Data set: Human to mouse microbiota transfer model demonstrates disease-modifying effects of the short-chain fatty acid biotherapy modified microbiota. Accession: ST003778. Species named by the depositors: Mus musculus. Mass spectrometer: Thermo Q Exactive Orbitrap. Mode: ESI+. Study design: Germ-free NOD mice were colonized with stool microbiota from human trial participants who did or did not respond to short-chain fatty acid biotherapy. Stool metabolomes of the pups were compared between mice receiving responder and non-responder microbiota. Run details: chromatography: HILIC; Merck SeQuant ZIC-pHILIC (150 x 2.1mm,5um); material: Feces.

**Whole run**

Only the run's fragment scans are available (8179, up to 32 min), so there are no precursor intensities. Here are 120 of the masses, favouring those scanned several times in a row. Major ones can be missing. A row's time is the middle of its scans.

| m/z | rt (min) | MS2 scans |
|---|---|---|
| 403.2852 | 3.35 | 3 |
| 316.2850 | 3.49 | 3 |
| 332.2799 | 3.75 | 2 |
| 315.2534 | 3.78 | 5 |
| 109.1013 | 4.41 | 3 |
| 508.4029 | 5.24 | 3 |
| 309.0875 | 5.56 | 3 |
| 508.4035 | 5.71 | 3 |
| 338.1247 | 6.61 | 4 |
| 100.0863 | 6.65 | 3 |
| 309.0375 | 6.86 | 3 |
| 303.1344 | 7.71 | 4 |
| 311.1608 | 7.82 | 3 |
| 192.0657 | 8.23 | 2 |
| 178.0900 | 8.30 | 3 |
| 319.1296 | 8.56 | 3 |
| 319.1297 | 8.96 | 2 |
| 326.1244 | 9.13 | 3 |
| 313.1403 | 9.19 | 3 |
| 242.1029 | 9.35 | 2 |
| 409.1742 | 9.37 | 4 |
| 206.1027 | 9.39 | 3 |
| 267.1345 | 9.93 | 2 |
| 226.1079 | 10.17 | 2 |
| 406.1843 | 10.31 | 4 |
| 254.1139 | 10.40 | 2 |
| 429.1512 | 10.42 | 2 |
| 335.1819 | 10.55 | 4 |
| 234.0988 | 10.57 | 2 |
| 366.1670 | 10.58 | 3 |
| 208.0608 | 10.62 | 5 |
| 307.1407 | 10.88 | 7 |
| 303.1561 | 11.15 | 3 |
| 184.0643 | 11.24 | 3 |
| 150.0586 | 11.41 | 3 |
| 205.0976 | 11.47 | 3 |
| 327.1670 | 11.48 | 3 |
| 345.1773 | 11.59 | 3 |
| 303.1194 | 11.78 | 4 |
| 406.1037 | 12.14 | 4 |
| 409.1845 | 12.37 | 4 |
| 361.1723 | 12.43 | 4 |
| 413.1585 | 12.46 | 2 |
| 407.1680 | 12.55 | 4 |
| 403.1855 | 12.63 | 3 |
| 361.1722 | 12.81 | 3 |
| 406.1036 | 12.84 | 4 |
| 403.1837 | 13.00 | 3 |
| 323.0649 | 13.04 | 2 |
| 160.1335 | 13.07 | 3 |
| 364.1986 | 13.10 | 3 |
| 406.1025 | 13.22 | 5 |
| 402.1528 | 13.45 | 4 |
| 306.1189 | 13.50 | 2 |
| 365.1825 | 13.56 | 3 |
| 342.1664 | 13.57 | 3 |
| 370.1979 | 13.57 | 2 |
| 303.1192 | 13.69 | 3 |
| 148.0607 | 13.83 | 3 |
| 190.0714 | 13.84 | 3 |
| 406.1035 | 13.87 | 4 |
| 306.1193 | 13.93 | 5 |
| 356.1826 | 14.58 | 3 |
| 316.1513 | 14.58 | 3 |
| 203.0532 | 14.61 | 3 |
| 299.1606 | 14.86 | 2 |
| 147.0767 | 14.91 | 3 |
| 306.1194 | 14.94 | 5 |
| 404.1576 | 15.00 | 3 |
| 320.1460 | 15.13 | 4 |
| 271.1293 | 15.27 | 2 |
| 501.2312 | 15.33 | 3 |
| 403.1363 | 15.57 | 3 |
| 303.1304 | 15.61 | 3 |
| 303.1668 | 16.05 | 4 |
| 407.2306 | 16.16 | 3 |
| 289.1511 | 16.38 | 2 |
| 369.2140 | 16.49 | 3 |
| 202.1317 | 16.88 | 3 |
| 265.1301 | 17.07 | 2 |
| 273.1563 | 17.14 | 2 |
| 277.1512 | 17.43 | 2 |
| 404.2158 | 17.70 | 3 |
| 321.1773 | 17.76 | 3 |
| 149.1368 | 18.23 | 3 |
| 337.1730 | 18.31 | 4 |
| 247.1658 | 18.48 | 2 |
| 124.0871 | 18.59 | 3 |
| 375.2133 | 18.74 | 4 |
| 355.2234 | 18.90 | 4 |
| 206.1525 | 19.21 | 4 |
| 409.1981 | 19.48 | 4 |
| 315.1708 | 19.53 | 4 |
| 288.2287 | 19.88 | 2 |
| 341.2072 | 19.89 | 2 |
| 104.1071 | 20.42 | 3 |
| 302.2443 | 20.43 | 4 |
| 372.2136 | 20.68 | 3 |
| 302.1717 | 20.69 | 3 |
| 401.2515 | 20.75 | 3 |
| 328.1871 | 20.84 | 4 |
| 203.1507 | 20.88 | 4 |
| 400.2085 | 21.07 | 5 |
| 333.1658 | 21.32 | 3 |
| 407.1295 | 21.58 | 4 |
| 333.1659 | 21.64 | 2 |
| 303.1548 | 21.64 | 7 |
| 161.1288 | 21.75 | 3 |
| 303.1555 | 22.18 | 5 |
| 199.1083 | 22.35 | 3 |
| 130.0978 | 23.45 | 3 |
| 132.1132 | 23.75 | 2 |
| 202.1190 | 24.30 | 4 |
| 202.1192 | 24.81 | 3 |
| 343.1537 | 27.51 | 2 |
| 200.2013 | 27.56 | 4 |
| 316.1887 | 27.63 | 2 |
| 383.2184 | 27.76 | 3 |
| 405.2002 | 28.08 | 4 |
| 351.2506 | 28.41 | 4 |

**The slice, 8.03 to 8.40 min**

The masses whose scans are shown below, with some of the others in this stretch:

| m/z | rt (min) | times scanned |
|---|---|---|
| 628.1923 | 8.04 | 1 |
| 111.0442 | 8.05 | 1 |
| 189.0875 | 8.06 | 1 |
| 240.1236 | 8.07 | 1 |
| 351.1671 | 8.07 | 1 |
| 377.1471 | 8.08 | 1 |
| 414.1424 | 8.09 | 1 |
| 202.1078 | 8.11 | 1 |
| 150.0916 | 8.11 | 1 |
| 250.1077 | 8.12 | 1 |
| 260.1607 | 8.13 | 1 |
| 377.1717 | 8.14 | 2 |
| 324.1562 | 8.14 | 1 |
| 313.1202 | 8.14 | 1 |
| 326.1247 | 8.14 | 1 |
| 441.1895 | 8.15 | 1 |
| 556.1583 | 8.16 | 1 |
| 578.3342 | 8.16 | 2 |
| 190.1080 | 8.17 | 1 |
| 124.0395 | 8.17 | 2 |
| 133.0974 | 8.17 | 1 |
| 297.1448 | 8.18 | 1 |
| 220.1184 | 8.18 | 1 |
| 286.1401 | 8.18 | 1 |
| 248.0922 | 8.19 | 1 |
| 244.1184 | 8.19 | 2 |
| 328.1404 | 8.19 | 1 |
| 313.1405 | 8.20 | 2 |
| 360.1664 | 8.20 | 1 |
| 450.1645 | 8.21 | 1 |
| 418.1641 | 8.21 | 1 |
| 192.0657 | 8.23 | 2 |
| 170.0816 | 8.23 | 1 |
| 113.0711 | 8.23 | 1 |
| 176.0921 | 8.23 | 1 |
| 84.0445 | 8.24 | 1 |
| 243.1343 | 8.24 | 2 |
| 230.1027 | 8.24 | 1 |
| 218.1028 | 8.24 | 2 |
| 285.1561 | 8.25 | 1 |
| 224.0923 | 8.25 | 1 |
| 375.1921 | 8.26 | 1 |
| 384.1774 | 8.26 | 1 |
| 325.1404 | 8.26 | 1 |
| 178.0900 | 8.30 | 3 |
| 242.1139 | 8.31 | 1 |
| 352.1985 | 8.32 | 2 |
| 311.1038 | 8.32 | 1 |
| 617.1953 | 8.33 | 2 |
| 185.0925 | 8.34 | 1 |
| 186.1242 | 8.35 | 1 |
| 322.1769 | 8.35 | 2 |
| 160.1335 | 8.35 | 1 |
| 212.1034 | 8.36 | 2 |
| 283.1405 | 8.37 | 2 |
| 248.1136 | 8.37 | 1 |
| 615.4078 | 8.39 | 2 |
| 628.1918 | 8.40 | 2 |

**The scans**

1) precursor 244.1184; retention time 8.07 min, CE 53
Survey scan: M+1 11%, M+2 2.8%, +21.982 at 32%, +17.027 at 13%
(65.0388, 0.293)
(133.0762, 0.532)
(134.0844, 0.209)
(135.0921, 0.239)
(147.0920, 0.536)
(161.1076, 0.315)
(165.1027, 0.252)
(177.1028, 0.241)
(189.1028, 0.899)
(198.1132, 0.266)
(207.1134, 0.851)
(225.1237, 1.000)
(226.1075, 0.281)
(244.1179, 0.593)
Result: Losses from the precursor: H2O to 226.1075, CH2O2 to 198.1132. Small ions: 165.1027 C9H13N2O+, 161.1076 C10H13N2+, 147.0920 C9H11N2+, 135.0921 C8H11N2+, 133.0762 C8H9N2+, 65.0388 C5H5+. No confident formula. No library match.

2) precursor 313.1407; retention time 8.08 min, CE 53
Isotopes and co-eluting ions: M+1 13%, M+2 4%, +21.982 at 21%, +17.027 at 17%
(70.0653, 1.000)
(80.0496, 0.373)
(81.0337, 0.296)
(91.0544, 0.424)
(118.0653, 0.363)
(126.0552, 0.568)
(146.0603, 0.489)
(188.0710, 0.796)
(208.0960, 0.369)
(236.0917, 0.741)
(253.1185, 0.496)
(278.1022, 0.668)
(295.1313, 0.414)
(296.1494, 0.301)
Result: Losses from the precursor: H2O to 295.1313, C2H4O2 to 253.1185. Formula candidates: C14H21N2O6+ 0.76. The first would be C14H20N2O6 as [M+H]+. Under C14H21N2O6+: fragment formulas: 278.1022 C14H16NO5+, 253.1185 C12H17N2O4+, 236.0917 C12H14NO4+, 188.0710 C11H10NO2+, 146.0603 C9H8NO+, 126.0552 C6H8NO2+, 118.0653 C8H8N+, 91.0544 C7H7+, 81.0337 C5H5O+, 80.0496 C5H6N+, 70.0653 C4H8N+. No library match.

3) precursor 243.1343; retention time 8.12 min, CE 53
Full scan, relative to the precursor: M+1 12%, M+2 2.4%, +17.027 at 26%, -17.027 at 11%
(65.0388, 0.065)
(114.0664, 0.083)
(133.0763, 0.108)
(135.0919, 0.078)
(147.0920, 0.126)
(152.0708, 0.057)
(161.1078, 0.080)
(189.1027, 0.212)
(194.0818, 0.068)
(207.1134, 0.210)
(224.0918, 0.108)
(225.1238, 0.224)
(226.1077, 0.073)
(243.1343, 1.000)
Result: Ion formula C11H19N2O4+; adduct and structure open. Confidence 0.96.
Peaks:
m/z 243.1343 precursor
m/z 226.1077 C11H16NO4+
m/z 225.1238 C11H17N2O3+
m/z 207.1134 C11H15N2O2+
m/z 194.0818 C10H12NO3+
m/z 189.1027 C11H13N2O+
m/z 161.1078 C10H13N2+
m/z 152.0708 C8H10NO2+
m/z 147.0920 C9H11N2+
m/z 135.0919 C8H11N2+
m/z 133.0763 C8H9N2+
m/z 65.0388 C5H5+

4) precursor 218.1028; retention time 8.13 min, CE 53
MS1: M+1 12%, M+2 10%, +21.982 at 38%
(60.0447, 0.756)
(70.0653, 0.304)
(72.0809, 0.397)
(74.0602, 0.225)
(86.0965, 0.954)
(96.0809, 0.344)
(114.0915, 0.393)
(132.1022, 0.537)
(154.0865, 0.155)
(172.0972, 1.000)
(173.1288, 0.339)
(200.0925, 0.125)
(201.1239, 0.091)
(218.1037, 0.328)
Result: Ion C9H16NO5+, likely [M+H]+ of C9H15NO5; structure open. Confidence 0.89.
Peaks:
m/z 218.1037 precursor
m/z 200.0925 C9H14NO4+
m/z 172.0972 C8H14NO3+
m/z 154.0865 C8H12NO2+
m/z 132.1022 C6H14NO2+
m/z 114.0915 C6H12NO+
m/z 96.0809 C6H10N+
m/z 86.0965 C5H12N+
m/z 74.0602 C3H8NO+
m/z 72.0809 C4H10N+
m/z 70.0653 C4H8N+
m/z 60.0447 C2H6NO+

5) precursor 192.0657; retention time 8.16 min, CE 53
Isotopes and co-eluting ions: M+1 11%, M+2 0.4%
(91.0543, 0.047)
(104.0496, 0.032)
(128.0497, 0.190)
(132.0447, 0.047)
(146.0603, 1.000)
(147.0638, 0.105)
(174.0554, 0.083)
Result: Neutral formula C10H9NO3 ([M+H]+); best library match (2-oxo-2,3-dihydro-1H-indol-3-yl)acetic acid, SMILES O=C(O)CC1C(=O)Nc2ccccc21. The spectrum does not separate it from 2-oxo-1,2,3,4-tetrahydroquinoline-4-carboxylic acid (O=C1CC(C(=O)O)c2ccccc2N1). Belongs to Organoheterocyclic compounds / Indoles and derivatives.
Peaks:
m/z 174.0554 C10H8NO2+
m/z 146.0603 C9H8NO+
m/z 132.0447 C8H6NO+
m/z 128.0497 C9H6N+
m/z 104.0496 C7H6N+
m/z 91.0543 C7H7+

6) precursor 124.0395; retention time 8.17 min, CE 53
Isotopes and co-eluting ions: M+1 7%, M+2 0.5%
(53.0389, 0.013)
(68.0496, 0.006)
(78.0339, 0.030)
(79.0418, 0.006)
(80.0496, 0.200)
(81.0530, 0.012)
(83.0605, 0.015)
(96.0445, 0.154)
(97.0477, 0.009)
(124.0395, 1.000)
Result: Neutral formula C6H5NO2 ([M+H]+); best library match nicotinic acid, SMILES O=C(O)c1cccnc1. Ambiguous: Isonicotinic acid (O=C(O)c1ccncc1) fits too. Class: Pyridines and derivatives.
Peaks:
m/z 124.0395 precursor
m/z 96.0445 C5H6NO+
m/z 80.0496 C5H6N+
m/z 78.0339 C5H4N+
m/z 68.0496 C4H6N+
m/z 53.0389 C4H5+

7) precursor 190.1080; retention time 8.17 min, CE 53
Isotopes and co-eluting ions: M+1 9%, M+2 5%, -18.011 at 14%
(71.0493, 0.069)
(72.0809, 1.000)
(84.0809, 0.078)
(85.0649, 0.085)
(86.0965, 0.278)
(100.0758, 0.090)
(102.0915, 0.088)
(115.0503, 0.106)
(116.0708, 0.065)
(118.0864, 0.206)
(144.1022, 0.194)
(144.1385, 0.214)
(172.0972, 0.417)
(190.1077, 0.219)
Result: Ion formula C8H16NO4+; adduct and structure open. Confidence 1.00. Class: Carboxylic acids and derivatives.
Peaks:
m/z 190.1077 precursor
m/z 172.0972 C8H14NO3+
m/z 144.1022 C7H14NO2+
m/z 118.0864 C5H12NO2+
m/z 116.0708 C5H10NO2+
m/z 102.0915 C5H12NO+
m/z 100.0758 C5H10NO+
m/z 86.0965 C5H12N+
m/z 85.0649 C5H9O+
m/z 84.0809 C5H10N+
m/z 72.0809 C4H10N+
m/z 71.0493 C4H7O+

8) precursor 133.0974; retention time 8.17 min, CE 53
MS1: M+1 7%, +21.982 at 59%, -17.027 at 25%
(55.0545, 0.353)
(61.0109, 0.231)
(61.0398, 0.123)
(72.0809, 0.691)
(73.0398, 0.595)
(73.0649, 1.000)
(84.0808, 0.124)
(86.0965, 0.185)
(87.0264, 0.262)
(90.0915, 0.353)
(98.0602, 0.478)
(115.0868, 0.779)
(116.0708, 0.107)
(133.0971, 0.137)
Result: Ion C5H13N2O2+, likely [M+H]+ of C5H12N2O2; structure open. Confidence 0.95. Class: Carboximidic acids and derivatives.
Candidates for C5H12N2O2 [M+H]+, with the chance of each:
4-hydroxybutylurea, NC(=O)NCCCCO (in silico): 0.19
not listed: 0.81
Peaks:
m/z 133.0971 precursor
m/z 116.0708 C5H10NO2+
m/z 115.0868 C5H11N2O+
m/z 98.0602 C5H8NO+
m/z 90.0915 C4H12NO+
m/z 73.0649 C4H9O+
m/z 73.0398 C2H5N2O+
m/z 72.0809 C4H10N+
m/z 55.0545 C4H7+

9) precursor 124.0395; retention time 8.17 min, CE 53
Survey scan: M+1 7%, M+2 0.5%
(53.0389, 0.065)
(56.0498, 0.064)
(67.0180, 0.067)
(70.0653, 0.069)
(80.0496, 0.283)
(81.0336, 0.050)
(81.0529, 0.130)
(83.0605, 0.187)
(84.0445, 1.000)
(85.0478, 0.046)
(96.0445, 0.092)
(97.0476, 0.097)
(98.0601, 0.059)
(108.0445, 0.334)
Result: Ion formula C6H6NO2+; adduct and structure open. Confidence 0.98.
Candidates for C6H5NO2 [M+H]+, with the chance of each:
nicotinic acid, O=C(O)c1cccnc1: 0.26
Isonicotinic acid, O=C(O)c1ccncc1: 0.04
O=C1C(=O)N2C=CCC12 (in silico): 0.03
not listed: 0.67
Peaks:
m/z 96.0445 C5H6NO+
m/z 81.0336 C5H5O+
m/z 80.0496 C5H6N+
m/z 67.0180 C4H3O+
m/z 53.0389 C4H5+

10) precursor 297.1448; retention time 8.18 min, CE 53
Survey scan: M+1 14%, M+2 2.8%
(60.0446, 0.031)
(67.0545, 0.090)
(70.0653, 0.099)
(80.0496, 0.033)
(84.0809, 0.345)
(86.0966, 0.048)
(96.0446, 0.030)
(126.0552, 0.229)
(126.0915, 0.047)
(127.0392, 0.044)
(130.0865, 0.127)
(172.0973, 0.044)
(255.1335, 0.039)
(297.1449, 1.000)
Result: Ion formula C14H21N2O5+; adduct and structure open. Confidence 1.00. Class: Carboxylic acids and derivatives.
Candidates, with the chance of each:
CC(=O)NC(CCCC[n+]1ccc(CO)c(O)c1)C(=O)O as [M]+: 0.10
CC(=O)NC(CCCC[n+]1cc(O)cc(CO)c1)C(=O)O as [M]+: 0.08
CC(=O)NC(CCCC[n+]1cc([O-])ccc1CO)C(=O)O as [M]+: 0.07
not listed: 0.75
Peaks:
m/z 297.1449 precursor
m/z 255.1335 C12H19N2O4+
m/z 172.0973 C8H14NO3+
m/z 130.0865 C6H12NO2+
m/z 127.0392 C6H7O3+
m/z 126.0915 C7H12NO+
m/z 126.0552 C6H8NO2+
m/z 96.0446 C5H6NO+
m/z 86.0966 C5H12N+
m/z 84.0809 C5H10N+
m/z 80.0496 C5H6N+
m/z 70.0653 C4H8N+
m/z 67.0545 C5H7+
m/z 60.0446 C2H6NO+

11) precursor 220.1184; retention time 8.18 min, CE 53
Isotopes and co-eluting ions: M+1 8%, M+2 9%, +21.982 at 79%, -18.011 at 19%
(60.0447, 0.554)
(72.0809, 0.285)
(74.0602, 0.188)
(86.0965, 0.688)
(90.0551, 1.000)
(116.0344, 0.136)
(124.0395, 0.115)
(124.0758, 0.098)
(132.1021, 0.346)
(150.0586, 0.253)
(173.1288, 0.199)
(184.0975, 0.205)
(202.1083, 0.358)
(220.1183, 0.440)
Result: [M+H]+ of C9H17NO5, probably pantothenic acid, CC(C)(CO)C(O)C(=O)NCCC(=O)O. Confidence 0.80.
Candidates for C9H17NO5 [M+H]+, with the chance of each:
pantothenic acid, CC(C)(CO)C(O)C(=O)NCCC(=O)O: 0.80
not listed: 0.20
Peaks:
m/z 220.1183 precursor
m/z 202.1083 C9H16NO4+
m/z 184.0975 C9H14NO3+
m/z 132.1021 C6H14NO2+
m/z 124.0758 C7H10NO+
m/z 124.0395 C6H6NO2+
m/z 116.0344 C4H6NO3+ (*C(=O)NCCC(=O)O)
m/z 90.0551 C3H8NO2+
m/z 86.0965 C5H12N+
m/z 74.0602 C3H8NO+
m/z 72.0809 C4H10N+
m/z 60.0447 C2H6NO+

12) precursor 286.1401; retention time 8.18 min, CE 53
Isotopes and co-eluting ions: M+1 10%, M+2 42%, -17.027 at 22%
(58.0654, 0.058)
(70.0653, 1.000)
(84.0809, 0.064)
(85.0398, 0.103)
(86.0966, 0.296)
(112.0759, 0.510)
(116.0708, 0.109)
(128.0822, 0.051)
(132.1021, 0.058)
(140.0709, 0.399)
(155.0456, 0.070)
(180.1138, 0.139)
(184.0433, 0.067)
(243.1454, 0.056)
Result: Ion C12H20N3O5+, likely [M+H]+ of C12H19N3O5; structure open. Confidence 0.96.
Peaks:
m/z 180.1138 C9H14N3O+
m/z 155.0456 C6H7N2O3+
m/z 140.0709 C7H10NO2+
m/z 132.1021 C6H14NO2+
m/z 128.0822 C5H10N3O+
m/z 116.0708 C5H10NO2+
m/z 112.0759 C6H10NO+
m/z 86.0966 C5H12N+
m/z 85.0398 C3H5N2O+
m/z 84.0809 C5H10N+
m/z 70.0653 C4H8N+
m/z 58.0654 C3H8N+

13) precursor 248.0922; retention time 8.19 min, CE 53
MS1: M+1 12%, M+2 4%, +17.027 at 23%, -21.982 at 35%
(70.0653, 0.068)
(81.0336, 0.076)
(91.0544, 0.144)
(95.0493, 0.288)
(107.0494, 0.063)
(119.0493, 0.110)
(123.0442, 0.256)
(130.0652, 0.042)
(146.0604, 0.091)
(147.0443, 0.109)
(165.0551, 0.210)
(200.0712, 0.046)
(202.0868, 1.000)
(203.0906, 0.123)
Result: Ion C13H14NO4+, likely [M+H]+ of C13H13NO4; structure open. Confidence 0.90. Class: Carboxylic acids and derivatives.
Peaks:
m/z 202.0868 C12H12NO2+
m/z 200.0712 C12H10NO2+
m/z 165.0551 C9H9O3+
m/z 147.0443 C9H7O2+
m/z 146.0604 C9H8NO+
m/z 130.0652 C9H8N+
m/z 123.0442 C7H7O2+
m/z 119.0493 C8H7O+
m/z 107.0494 C7H7O+
m/z 95.0493 C6H7O+
m/z 91.0544 C7H7+
m/z 81.0336 C5H5O+
m/z 70.0653 C4H8N+

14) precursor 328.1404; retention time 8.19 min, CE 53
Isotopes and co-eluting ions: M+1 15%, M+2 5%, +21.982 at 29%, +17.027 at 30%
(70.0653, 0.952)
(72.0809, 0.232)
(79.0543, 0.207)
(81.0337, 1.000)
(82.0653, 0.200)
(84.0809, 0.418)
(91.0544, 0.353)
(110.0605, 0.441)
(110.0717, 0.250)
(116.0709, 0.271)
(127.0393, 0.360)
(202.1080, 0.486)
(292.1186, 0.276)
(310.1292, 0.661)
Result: Losses from the precursor: H2O to 310.1292, 2 H2O to 292.1186. Formula candidates: C15H22NO7+ 0.89. Under C15H22NO7+: fragments: 310.1292 C15H20NO6+, 292.1186 C15H18NO5+, 202.1080 C9H16NO4+, 127.0393 C6H7O3+, 116.0709 C5H10NO2+, 110.0605 C6H8NO+, 91.0544 C7H7+, 84.0809 C5H10N+, 82.0653 C5H8N+, 81.0337 C5H5O+, 79.0543 C6H7+, 72.0809 C4H10N+, 70.0653 C4H8N+. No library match.

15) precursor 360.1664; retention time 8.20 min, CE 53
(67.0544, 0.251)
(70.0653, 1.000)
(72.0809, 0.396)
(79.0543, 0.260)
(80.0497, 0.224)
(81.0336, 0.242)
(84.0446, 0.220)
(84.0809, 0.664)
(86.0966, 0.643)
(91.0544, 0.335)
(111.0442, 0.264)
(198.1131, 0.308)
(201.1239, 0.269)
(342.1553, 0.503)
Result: Losses from the precursor: H2O to 342.1553, C6H10O5 to 198.1131. Formula candidates: C16H26NO8+ 0.95. Under C16H26NO8+: fragments: 342.1553 C16H24NO7+, 198.1131 C10H16NO3+, 111.0442 C6H7O2+, 91.0544 C7H7+, 86.0966 C5H12N+, 84.0809 C5H10N+, 84.0446 C4H6NO+, 81.0336 C5H5O+, 80.0497 C5H6N+, 79.0543 C6H7+, 72.0809 C4H10N+, 70.0653 C4H8N+, 67.0544 C5H7+. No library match. The spectrum may be mixed.

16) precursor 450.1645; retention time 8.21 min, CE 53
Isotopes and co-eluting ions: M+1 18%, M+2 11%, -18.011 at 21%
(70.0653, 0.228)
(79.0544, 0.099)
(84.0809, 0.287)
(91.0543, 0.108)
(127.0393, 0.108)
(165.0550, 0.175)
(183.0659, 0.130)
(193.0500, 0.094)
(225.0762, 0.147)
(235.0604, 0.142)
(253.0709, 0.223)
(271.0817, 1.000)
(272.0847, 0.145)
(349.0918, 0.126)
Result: Small ions: 127.0393 C6H7O3+, 91.0543 C7H7+, 84.0809 C5H10N+, 79.0544 C6H7+, 70.0653 C4H8N+. Often a marker: 84.0809 (lysine or pipecolate immonium), 70.0653 (proline immonium); isomers are possible. Formula candidates: C17H29N3O9P+ 0.29. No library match.

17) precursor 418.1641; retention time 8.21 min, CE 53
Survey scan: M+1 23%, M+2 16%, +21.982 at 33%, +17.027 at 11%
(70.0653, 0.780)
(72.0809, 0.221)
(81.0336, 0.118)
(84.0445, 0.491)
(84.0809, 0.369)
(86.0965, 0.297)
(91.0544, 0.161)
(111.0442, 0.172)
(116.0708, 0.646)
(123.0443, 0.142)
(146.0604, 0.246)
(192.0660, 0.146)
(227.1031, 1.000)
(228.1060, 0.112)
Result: Small ions: 123.0443 C7H7O2+, 116.0708 C5H10NO2+, 111.0442 C6H7O2+, 91.0544 C7H7+, 86.0965 C5H12N+, 84.0809 C5H10N+, 84.0445 C4H6NO+, 81.0336 C5H5O+, 72.0809 C4H10N+, 70.0653 C4H8N+. Often a marker: 91.0544 (benzyl or tropylium), 86.0965 (leucine or isoleucine immonium), 84.0809 (lysine or pipecolate immonium); isomers are possible. Formula candidates: C17H28N3O7S+ 0.32. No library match.

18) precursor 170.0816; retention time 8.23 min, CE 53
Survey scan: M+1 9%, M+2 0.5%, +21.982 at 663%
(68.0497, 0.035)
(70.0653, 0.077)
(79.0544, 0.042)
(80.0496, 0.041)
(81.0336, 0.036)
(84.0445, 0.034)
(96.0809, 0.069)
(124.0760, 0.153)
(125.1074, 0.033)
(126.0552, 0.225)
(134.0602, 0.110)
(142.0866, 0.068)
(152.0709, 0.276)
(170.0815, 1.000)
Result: Ion formula C8H12NO3+; adduct and structure open. Confidence 0.98.
Peaks:
m/z 170.0815 precursor
m/z 152.0709 C8H10NO2+
m/z 142.0866 C7H12NO2+
m/z 134.0602 C8H8NO+
m/z 126.0552 C6H8NO2+
m/z 124.0760 C7H10NO+
m/z 96.0809 C6H10N+
m/z 84.0445 C4H6NO+
m/z 81.0336 C5H5O+
m/z 80.0496 C5H6N+
m/z 79.0544 C6H7+
m/z 70.0653 C4H8N+
m/z 68.0497 C4H6N+

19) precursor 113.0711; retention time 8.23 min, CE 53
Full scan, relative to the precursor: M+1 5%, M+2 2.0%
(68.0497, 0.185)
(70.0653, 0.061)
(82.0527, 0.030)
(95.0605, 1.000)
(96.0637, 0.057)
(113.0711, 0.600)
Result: Ion C5H9N2O+, likely [M+H]+ of C5H8N2O; structure open. Confidence 0.97. Class: Azoles.
Candidates for C5H8N2O [M+H]+, with the chance of each:
OCCc1c[nH]cn1: 0.25
not listed: 0.75
Peaks:
m/z 113.0711 precursor
m/z 95.0605 C5H7N2+
m/z 70.0653 C4H8N+
m/z 68.0497 C4H6N+

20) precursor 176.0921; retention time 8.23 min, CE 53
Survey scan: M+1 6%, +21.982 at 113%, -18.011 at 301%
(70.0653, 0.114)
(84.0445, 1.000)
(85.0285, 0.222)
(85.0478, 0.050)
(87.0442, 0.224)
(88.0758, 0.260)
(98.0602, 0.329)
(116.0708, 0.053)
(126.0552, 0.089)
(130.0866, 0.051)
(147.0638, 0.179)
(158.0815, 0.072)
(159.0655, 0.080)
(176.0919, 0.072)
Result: Ion C7H14NO4+, likely [M+H]+ of C7H13NO4; structure open. Confidence 0.96.
Candidates for C7H13NO4 [M+H]+, with the chance of each:
dimethyl 2-aminopentanedioate, COC(=O)CCC(N)C(=O)OC: 0.08
Poly(gamma-ethyl L-glutamate), CCOC(=O)CCC(N)C(=O)O: 0.07
not listed: 0.85
Peaks:
m/z 176.0919 precursor
m/z 159.0655 C7H11O4+
m/z 158.0815 C7H12NO3+
m/z 130.0866 C6H12NO2+
m/z 126.0552 C6H8NO2+
m/z 116.0708 C5H10NO2+
m/z 98.0602 C5H8NO+
m/z 88.0758 C4H10NO+
m/z 87.0442 C4H7O2+
m/z 85.0285 C4H5O2+
m/z 84.0445 C4H6NO+
m/z 70.0653 C4H8N+

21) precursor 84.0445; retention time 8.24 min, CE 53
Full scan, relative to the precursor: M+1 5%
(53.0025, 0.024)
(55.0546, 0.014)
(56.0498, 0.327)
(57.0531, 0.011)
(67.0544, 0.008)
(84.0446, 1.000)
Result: Ion C4H6NO+, likely [M+H]+ of C4H5NO; structure open. Confidence 0.80.
Peaks:
m/z 84.0446 precursor
m/z 56.0498 C3H6N+
m/z 53.0025 C3HO+

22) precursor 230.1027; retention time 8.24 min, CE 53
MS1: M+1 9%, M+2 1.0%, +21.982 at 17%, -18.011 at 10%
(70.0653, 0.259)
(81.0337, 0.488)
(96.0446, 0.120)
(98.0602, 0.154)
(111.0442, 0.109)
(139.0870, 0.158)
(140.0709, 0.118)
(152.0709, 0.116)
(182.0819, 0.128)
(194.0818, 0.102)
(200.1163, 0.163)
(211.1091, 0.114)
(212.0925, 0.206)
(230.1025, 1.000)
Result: Ion formula C10H16NO5+; adduct and structure open. Confidence 0.93.
Peaks:
m/z 230.1025 precursor
m/z 212.0925 C10H14NO4+
m/z 194.0818 C10H12NO3+
m/z 182.0819 C9H12NO3+
m/z 152.0709 C8H10NO2+
m/z 140.0709 C7H10NO2+
m/z 111.0442 C6H7O2+
m/z 98.0602 C5H8NO+
m/z 96.0446 C5H6NO+
m/z 81.0337 C5H5O+
m/z 70.0653 C4H8N+

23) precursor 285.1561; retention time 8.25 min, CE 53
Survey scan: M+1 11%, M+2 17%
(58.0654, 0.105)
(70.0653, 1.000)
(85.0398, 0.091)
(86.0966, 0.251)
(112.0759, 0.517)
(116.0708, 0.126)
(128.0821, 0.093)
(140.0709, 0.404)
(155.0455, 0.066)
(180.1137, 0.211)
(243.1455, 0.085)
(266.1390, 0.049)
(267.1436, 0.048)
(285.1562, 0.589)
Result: Ion C12H21N4O4+, likely [M+H]+ of C12H20N4O4; structure open. Confidence 0.77.
Peaks:
m/z 285.1562 precursor
m/z 243.1455 C10H19N4O3+
m/z 180.1137 C9H14N3O+
m/z 155.0455 C6H7N2O3+
m/z 140.0709 C7H10NO2+
m/z 128.0821 C5H10N3O+
m/z 116.0708 C5H10NO2+
m/z 112.0759 C6H10NO+
m/z 86.0966 C5H12N+
m/z 85.0398 C3H5N2O+
m/z 70.0653 C4H8N+
m/z 58.0654 C3H8N+

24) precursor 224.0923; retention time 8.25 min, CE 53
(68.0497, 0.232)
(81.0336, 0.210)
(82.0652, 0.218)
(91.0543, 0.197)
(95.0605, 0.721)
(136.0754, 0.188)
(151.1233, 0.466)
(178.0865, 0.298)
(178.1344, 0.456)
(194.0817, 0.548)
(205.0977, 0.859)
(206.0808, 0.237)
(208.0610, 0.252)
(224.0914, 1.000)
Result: Tentative composition C11H14NO4+. Confidence 0.86. The spectrum may be mixed.
Peaks:
m/z 224.0914 precursor
m/z 208.0610 C10H10NO4+
m/z 206.0808 C11H12NO3+
m/z 194.0817 C10H12NO3+
m/z 178.0865 C10H12NO2+
m/z 136.0754 C8H10NO+
m/z 91.0543 C7H7+
m/z 82.0652 C5H8N+
m/z 81.0336 C5H5O+
m/z 68.0497 C4H6N+

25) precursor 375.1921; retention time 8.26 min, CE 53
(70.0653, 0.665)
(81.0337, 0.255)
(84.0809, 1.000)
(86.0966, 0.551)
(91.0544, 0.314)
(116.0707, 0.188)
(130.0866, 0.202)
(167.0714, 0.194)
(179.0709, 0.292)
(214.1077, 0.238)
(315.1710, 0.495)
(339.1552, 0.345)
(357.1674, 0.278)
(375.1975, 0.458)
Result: Tentative composition C20H27N2O5+. Confidence 0.57. The spectrum may be mixed.
Peaks:
m/z 315.1710 C18H23N2O3+
m/z 214.1077 C10H16NO4+
m/z 179.0709 C10H11O3+
m/z 167.0714 C9H11O3+
m/z 130.0866 C6H12NO2+
m/z 116.0707 C5H10NO2+
m/z 91.0544 C7H7+
m/z 86.0966 C5H12N+
m/z 84.0809 C5H10N+
m/z 81.0337 C5H5O+
m/z 70.0653 C4H8N+

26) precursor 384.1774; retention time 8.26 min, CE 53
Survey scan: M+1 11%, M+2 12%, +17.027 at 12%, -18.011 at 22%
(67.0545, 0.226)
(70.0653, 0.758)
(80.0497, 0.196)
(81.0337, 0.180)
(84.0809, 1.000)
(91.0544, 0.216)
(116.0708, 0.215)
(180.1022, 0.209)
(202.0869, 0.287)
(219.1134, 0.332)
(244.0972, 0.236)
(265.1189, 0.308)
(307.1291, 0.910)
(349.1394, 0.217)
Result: Formula C17H25N3O7 ([M+H]+), rings plus double bonds: 7. No structure assigned.
Peaks:
m/z 349.1394 C17H21N2O6+
m/z 307.1291 C15H19N2O5+
m/z 265.1189 C13H17N2O4+
m/z 244.0972 C14H14NO3+
m/z 219.1134 C12H15N2O2+
m/z 202.0869 C12H12NO2+
m/z 180.1022 C10H14NO2+
m/z 116.0708 C5H10NO2+
m/z 91.0544 C7H7+
m/z 84.0809 C5H10N+
m/z 81.0337 C5H5O+
m/z 80.0497 C5H6N+
m/z 70.0653 C4H8N+
m/z 67.0545 C5H7+

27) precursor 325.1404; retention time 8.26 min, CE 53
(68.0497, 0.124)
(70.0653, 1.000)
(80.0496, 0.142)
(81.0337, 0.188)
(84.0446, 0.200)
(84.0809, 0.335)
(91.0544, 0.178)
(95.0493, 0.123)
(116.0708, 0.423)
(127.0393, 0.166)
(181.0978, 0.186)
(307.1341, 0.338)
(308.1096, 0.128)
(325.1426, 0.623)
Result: Small ions: 127.0393 C6H7O3+, 116.0708 C5H10NO2+, 95.0493 C6H7O+, 91.0544 C7H7+, 84.0809 C5H10N+, 84.0446 C4H6NO+, 81.0337 C5H5O+, 80.0496 C5H6N+, 70.0653 C4H8N+, 68.0497 C4H6N+. Often a marker: 91.0544 (benzyl or tropylium), 84.0809 (lysine or pipecolate immonium), 84.0446 (glutamate or glutamine fragment); isomers are possible. No confident formula. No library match. The spectrum may be mixed.

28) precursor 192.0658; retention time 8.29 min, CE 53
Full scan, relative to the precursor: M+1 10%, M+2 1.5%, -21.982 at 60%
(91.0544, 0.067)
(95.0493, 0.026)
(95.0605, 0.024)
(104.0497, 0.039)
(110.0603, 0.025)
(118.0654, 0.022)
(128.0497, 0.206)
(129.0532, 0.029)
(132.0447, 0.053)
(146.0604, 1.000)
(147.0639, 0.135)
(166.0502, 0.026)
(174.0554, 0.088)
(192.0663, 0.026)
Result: [M+H]+, C10H9NO3, O=C(O)CC1C(=O)Nc2ccccc21, (2-oxo-2,3-dihydro-1H-indol-3-yl)acetic acid [level 2] Ambiguous: 2-oxo-1,2,3,4-tetrahydroquinoline-4-carboxylic acid (O=C1CC(C(=O)O)c2ccccc2N1) fits too. Compound class: Indoles and derivatives.
Peaks:
m/z 192.0663 precursor
m/z 174.0554 C10H8NO2+
m/z 146.0604 C9H8NO+
m/z 132.0447 C8H6NO+
m/z 128.0497 C9H6N+
m/z 118.0654 C8H8N+
m/z 104.0497 C7H6N+
m/z 95.0493 C6H7O+
m/z 91.0544 C7H7+

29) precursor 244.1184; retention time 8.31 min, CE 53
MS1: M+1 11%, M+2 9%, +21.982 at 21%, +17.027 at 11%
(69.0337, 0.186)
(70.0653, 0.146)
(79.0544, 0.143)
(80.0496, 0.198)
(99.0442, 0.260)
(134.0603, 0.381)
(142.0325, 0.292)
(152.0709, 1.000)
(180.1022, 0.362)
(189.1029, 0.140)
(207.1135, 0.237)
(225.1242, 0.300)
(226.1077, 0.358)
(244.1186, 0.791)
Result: Tentative composition C11H18NO5+. Confidence 0.86.
Peaks:
m/z 244.1186 precursor
m/z 226.1077 C11H16NO4+
m/z 180.1022 C10H14NO2+
m/z 152.0709 C8H10NO2+
m/z 134.0603 C8H8NO+
m/z 99.0442 C5H7O2+
m/z 80.0496 C5H6N+
m/z 79.0544 C6H7+
m/z 70.0653 C4H8N+
m/z 69.0337 C4H5O+

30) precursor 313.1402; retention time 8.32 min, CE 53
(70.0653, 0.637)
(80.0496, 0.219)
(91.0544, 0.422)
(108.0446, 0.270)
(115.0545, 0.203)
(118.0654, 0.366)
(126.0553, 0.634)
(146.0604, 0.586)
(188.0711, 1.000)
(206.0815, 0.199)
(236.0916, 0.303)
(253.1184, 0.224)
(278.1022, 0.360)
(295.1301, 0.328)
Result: Losses from the precursor: H2O to 295.1301, H2O + NH3 to 278.1022. Formula candidates: C14H21N2O6+ 0.97. The first would be C14H20N2O6 as [M+H]+. Under C14H21N2O6+: fragments: 295.1301 C14H19N2O5+, 278.1022 C14H16NO5+, 253.1184 C12H17N2O4+, 236.0916 C12H14NO4+, 206.0815 C11H12NO3+, 188.0711 C11H10NO2+, 146.0604 C9H8NO+, 126.0553 C6H8NO2+, 118.0654 C8H8N+, 115.0545 C9H7+, 108.0446 C6H6NO+, 91.0544 C7H7+, 80.0496 C5H6N+, 70.0653 C4H8N+. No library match. The spectrum may be mixed.

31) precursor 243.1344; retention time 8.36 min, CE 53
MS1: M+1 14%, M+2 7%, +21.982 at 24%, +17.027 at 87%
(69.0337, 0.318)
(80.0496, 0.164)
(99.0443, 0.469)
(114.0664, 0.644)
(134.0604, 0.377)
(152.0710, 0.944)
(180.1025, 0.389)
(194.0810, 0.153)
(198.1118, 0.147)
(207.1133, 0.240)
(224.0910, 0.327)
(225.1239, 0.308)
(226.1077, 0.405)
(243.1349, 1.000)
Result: Ion formula C11H19N2O4+; adduct and structure open. Confidence 0.90.
Peaks:
m/z 243.1349 precursor
m/z 226.1077 C11H16NO4+
m/z 225.1239 C11H17N2O3+
m/z 207.1133 C11H15N2O2+
m/z 194.0810 C10H12NO3+
m/z 180.1025 C10H14NO2+
m/z 152.0710 C8H10NO2+
m/z 134.0604 C8H8NO+
m/z 99.0443 C5H7O2+
m/z 80.0496 C5H6N+
m/z 69.0337 C4H5O+

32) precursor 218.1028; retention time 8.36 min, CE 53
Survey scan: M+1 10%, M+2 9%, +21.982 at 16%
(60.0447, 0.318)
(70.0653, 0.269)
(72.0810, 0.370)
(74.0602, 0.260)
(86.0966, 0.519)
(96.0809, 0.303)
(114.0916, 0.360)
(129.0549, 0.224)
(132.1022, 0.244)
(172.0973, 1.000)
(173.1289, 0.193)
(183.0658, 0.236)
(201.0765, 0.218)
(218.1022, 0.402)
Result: Ion C9H16NO5+, likely [M+H]+ of C9H15NO5; structure open. Confidence 0.87.
Peaks:
m/z 218.1022 precursor
m/z 201.0765 C9H13O5+
m/z 183.0658 C9H11O4+
m/z 172.0973 C8H14NO3+
m/z 132.1022 C6H14NO2+
m/z 129.0549 C6H9O3+
m/z 114.0916 C6H12NO+
m/z 96.0809 C6H10N+
m/z 86.0966 C5H12N+
m/z 74.0602 C3H8NO+
m/z 72.0810 C4H10N+
m/z 70.0653 C4H8N+
m/z 60.0447 C2H6NO+

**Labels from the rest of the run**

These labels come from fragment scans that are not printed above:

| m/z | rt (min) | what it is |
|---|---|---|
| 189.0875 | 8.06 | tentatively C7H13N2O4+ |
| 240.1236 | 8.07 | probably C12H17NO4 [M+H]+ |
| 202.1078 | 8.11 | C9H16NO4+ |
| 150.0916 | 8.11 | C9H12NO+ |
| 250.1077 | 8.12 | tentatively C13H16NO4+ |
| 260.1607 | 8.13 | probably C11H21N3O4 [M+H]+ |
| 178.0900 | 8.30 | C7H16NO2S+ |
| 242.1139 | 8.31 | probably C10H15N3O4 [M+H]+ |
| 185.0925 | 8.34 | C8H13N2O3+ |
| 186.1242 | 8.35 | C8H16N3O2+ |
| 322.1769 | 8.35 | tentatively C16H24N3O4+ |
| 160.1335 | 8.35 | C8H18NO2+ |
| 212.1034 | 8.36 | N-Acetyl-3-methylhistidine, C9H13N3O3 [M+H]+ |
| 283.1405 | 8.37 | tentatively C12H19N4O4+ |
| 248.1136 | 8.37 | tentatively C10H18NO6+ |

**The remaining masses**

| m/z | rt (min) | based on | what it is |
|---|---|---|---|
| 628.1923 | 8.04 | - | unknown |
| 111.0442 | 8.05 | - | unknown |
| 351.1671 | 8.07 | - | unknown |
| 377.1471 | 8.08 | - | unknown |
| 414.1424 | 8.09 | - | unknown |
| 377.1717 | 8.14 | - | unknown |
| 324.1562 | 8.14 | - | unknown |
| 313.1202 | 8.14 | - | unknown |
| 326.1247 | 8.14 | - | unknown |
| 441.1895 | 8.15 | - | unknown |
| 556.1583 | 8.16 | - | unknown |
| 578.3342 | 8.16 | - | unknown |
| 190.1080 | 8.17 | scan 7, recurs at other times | C8H16NO4+ (perhaps background, or a peak's tail) |
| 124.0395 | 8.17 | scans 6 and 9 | putatively nicotinic acid or an isomer, C6H5NO2 [M+H]+ |
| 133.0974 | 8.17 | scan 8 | probably C5H12N2O2 [M+H]+ |
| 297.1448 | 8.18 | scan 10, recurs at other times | C14H21N2O5+ (perhaps background, or a peak's tail) |
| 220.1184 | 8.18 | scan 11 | likely pantothenic acid, C9H17NO5 [M+H]+ |
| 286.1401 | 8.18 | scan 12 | probably C12H19N3O5 [M+H]+ |
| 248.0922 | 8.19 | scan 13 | probably C13H13NO4 [M+H]+ |
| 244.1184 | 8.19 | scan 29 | tentatively C11H18NO5+ |
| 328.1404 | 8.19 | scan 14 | unknown |
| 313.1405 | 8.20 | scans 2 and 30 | unknown |
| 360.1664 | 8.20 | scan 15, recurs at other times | unknown (perhaps background, or a peak's tail) |
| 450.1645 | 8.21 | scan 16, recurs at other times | unknown (perhaps background, or a peak's tail) |
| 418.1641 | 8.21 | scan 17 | unknown |
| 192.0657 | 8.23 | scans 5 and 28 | putatively (2-oxo-2,3-dihydro-1H-indol-3-yl)acetic acid or an isomer, C10H9NO3 [M+H]+ |
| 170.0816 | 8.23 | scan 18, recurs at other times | C8H12NO3+ (perhaps background, or a peak's tail) |
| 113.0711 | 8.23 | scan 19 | probably C5H8N2O [M+H]+ |
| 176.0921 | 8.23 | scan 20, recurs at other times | probably C7H13NO4 [M+H]+ (perhaps background, or a peak's tail) |
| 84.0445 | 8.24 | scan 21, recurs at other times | probably C4H5NO [M+H]+ (perhaps background, or a peak's tail) |
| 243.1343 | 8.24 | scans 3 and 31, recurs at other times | C11H19N2O4+ (perhaps background, or a peak's tail) |
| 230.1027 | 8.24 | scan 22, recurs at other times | C10H16NO5+ (perhaps background, or a peak's tail) |
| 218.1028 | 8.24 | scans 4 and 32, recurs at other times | probably C9H15NO5 [M+H]+ (perhaps background, or a peak's tail) |
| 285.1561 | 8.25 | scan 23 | probably C12H20N4O4 [M+H]+ |
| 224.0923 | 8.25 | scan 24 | tentatively C11H14NO4+ (the spectrum may be mixed) |
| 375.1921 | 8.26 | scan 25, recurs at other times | tentatively C20H27N2O5+ (the spectrum may be mixed) (perhaps background, or a peak's tail) |
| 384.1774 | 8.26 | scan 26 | probably C17H25N3O7 [M+H]+ |
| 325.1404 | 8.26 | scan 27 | unknown |
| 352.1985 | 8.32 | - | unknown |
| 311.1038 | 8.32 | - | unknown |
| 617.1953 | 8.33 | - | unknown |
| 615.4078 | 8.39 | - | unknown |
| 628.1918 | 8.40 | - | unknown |